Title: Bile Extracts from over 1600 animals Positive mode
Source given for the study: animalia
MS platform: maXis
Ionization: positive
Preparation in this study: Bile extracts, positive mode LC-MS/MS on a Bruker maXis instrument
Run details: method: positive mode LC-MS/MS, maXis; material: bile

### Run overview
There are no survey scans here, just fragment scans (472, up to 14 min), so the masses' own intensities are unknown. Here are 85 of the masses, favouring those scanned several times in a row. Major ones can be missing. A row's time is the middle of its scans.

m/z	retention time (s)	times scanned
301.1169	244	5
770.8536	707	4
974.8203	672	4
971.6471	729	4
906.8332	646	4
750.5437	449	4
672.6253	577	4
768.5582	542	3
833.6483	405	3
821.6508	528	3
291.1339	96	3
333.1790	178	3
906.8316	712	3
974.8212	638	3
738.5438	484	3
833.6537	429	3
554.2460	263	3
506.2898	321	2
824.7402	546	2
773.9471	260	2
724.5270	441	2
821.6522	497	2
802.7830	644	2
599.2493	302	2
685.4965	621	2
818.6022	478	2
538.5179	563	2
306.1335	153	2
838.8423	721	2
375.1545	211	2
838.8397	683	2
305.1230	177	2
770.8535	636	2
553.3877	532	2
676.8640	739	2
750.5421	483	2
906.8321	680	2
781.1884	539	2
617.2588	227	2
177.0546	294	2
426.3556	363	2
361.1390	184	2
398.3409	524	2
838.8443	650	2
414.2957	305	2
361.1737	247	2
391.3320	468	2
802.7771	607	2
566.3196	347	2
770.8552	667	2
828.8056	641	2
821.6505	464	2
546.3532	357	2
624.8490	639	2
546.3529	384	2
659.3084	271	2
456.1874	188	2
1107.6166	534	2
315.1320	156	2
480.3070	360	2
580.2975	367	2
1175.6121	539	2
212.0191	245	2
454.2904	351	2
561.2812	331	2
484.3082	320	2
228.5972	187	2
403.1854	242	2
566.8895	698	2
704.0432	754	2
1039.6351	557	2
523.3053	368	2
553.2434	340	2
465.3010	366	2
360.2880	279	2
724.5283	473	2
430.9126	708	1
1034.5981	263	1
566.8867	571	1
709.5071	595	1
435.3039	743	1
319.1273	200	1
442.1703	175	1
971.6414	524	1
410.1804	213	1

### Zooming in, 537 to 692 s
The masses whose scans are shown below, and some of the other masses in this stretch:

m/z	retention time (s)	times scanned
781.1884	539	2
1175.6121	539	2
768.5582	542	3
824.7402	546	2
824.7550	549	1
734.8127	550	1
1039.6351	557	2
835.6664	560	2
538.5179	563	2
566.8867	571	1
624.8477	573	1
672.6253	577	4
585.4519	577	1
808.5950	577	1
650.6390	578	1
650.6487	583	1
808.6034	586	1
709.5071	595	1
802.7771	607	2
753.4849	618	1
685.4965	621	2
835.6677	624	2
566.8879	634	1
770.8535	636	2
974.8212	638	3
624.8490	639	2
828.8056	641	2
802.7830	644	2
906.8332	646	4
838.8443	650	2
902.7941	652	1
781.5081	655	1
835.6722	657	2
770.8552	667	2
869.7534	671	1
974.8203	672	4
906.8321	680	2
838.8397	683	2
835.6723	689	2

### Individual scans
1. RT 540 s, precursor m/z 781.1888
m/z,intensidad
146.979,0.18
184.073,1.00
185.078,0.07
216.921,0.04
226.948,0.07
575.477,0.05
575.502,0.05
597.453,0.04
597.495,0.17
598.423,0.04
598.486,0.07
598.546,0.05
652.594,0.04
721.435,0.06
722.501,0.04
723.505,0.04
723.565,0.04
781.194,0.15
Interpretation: Reads as siloxane background ion. This scan alone may not settle the call.

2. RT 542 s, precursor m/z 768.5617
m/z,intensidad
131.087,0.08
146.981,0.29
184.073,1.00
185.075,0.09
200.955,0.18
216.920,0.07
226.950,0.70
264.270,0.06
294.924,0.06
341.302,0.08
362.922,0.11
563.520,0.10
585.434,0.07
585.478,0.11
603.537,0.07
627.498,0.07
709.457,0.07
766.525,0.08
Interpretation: Ion formula probably C43H79NO8P+.
Peak assignments:
  264.270 C18H34N+
  341.302 C21H41O3+
  603.537 C39H71O4+

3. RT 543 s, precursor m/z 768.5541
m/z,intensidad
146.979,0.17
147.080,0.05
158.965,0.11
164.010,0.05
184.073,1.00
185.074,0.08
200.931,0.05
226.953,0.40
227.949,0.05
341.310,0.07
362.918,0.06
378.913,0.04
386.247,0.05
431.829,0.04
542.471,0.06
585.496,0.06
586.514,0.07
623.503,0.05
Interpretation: Ion formula probably C43H79NO8P+.
Peak assignments:
  147.080 C10H11O+
  164.010 C4H7NO4P+
  184.073 C5H15NO4P+

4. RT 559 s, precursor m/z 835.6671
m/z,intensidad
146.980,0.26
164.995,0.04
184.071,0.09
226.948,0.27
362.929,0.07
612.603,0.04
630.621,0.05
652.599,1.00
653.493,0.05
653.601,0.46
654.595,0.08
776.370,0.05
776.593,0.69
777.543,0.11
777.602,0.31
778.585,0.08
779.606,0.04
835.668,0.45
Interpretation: Tentatively the lipid SM 44:4;O3 (C49H93N2O7P, [M+H-H2O]+). This scan alone may not settle the call.
Peak assignments:
  164.995 C4H6O5P+
  184.071 C5H15NO4P+
  776.593 C46H83NO6P+ loss of C3H9N
  835.668 C49H92N2O6P+ precursor

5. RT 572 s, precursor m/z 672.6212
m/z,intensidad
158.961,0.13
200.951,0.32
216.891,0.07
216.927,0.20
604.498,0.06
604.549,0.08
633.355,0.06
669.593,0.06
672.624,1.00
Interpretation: Reads as inorganic or metal-containing ion. This scan alone may not settle the call.

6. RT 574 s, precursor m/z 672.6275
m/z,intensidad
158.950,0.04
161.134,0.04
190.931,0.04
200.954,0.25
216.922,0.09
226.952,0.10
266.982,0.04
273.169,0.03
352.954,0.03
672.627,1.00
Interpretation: Reads as inorganic or metal-containing ion. This scan alone may not settle the call.

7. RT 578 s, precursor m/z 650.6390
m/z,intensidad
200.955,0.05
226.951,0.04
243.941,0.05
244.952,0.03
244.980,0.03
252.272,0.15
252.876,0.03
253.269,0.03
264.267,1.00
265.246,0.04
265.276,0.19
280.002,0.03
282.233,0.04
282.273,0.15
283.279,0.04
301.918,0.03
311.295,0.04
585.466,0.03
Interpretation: Tentatively the lipid Cer 42:1;O2 (C42H83NO3, [M+H]+). This scan alone may not settle the call.
Peak assignments:
  264.267 C18H34N+

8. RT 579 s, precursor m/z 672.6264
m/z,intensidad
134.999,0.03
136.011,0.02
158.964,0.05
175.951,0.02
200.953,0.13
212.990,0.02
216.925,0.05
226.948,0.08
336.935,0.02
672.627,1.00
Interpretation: Appears at about the same time as scan 7, and the two masses fit one molecule, C42H83NO3, as [M+H]+ there and [M+Na]+ here. From this scan alone: Reads as inorganic or metal-containing ion.

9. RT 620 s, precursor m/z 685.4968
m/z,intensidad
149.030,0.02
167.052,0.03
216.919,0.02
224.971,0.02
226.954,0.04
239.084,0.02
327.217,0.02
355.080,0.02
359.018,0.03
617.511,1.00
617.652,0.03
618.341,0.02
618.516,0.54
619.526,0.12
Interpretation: Reads as siloxane background ion. This scan alone may not settle the call.

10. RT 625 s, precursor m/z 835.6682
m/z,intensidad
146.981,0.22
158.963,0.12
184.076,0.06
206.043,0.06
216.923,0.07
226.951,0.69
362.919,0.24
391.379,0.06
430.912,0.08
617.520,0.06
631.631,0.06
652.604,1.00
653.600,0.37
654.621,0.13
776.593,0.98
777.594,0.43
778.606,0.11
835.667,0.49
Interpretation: Ion C47H93N2NaO6P+, likely [M+Na]+ of C47H93N2O6P; structure open.
Peak assignments:
  146.981 C2H5NaO4P+
  184.076 C12H10NO+
  776.593 C44H84NNaO6P+ loss of C3H9N
  778.606 C44H86NNaO6P+ loss of C3H7N
  835.667 C47H93N2NaO6P+ precursor

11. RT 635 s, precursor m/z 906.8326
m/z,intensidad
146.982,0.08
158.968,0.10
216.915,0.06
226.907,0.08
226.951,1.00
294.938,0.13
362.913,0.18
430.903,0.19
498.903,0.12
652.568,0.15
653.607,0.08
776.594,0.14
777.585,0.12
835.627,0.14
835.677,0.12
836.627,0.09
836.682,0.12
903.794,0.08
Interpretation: Likely salt cluster ion: C13H13O26Na14+. This scan alone may not settle the call.

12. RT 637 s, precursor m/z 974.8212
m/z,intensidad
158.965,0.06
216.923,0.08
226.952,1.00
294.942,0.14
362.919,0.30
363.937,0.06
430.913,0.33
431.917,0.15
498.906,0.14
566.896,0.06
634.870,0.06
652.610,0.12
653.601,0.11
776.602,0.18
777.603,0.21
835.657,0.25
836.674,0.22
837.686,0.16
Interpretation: Ion formula probably C63H108NO6+. This scan alone may not settle the call. Much of the strong signal is not assigned to this ion.

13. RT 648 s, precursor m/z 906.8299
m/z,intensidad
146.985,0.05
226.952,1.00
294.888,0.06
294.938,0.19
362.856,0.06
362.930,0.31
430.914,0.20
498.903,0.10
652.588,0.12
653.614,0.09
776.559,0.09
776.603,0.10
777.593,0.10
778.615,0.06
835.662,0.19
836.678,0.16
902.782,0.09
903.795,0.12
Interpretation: Reads as salt cluster ion. This scan alone may not settle the call.

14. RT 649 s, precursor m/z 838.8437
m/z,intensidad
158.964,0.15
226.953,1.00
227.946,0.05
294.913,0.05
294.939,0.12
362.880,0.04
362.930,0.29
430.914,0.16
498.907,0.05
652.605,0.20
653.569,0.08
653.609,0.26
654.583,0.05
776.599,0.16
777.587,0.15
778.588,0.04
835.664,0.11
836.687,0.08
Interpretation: Reads as salt cluster ion. This scan alone may not settle the call.

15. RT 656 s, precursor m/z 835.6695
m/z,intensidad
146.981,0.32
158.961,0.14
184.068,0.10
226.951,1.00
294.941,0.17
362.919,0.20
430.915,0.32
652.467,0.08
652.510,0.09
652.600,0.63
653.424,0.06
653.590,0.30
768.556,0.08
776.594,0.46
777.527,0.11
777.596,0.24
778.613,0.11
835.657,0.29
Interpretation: The ion is C47H93N2NaO6P+.
Peak assignments:
  652.467 C35H68NNaO6P+
  652.510 C38H71NO5P+
  776.594 C44H84NNaO6P+ loss of C3H9N
  778.613 C44H86NNaO6P+ loss of C3H7N
  835.657 C47H93N2NaO6P+ precursor

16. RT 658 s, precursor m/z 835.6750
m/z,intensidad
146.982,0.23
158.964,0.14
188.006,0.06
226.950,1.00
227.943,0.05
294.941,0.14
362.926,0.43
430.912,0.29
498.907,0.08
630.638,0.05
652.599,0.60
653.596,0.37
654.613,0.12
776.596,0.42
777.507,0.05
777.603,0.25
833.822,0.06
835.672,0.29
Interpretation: The ion is C47H93N2NaO6P+. Class: Sphingolipids.
Peak assignments:
  776.596 C44H84NNaO6P+ loss of C3H9N
  777.603 C45H87NaO6P+ loss of C2H6N2
  835.672 C47H93N2NaO6P+ precursor

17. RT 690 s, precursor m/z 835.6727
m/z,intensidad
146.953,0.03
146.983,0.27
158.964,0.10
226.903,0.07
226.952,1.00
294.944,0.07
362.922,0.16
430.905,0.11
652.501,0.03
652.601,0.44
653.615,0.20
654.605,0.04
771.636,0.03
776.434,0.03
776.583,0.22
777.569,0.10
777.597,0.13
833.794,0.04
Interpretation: The ion is C47H93N2NaO6P+.

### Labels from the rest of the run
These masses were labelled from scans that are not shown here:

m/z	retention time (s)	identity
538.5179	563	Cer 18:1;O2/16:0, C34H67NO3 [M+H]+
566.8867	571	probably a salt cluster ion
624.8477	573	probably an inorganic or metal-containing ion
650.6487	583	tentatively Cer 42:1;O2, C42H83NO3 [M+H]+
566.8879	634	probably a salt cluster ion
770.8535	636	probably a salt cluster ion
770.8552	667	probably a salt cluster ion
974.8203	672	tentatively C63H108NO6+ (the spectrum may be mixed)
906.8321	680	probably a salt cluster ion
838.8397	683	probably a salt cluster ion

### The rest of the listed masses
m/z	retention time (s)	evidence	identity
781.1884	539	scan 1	probably a siloxane background ion
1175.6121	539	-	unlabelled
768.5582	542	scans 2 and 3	tentatively C43H79NO8P+
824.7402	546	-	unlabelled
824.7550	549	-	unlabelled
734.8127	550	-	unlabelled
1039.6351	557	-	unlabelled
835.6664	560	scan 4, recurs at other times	tentatively SM 44:4;O3, C49H93N2O7P [M+H-H2O]+ (perhaps background, or a peak's tail)
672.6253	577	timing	probably [M+Na]+ of the molecule that gives 650.6390 (tentatively Cer 42:1;O2)
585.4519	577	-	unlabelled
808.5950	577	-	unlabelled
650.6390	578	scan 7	tentatively Cer 42:1;O2, C42H83NO3 [M+H]+
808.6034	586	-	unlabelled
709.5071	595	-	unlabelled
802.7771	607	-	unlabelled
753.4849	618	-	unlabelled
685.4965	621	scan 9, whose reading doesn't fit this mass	unlabelled
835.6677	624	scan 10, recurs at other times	probably C47H93N2O6P [M+Na]+ (perhaps background, or a peak's tail)
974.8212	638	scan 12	tentatively C63H108NO6+ (the spectrum may be mixed)
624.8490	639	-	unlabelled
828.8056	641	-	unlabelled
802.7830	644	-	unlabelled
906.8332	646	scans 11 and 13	probably a salt cluster ion
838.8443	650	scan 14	probably a salt cluster ion
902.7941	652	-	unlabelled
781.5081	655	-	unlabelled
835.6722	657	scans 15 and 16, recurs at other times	C47H93N2NaO6P+ (perhaps background, or a peak's tail)
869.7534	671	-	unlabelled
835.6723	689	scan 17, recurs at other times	probably C47H93N2NaO6P+ (perhaps background, or a peak's tail)

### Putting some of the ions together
- At 578 s, 2 masses probably come from one molecule, tentatively Cer 42:1;O2 (C42H83NO3): 650.6390 [M+H]+ and 672.6253 [M+Na]+.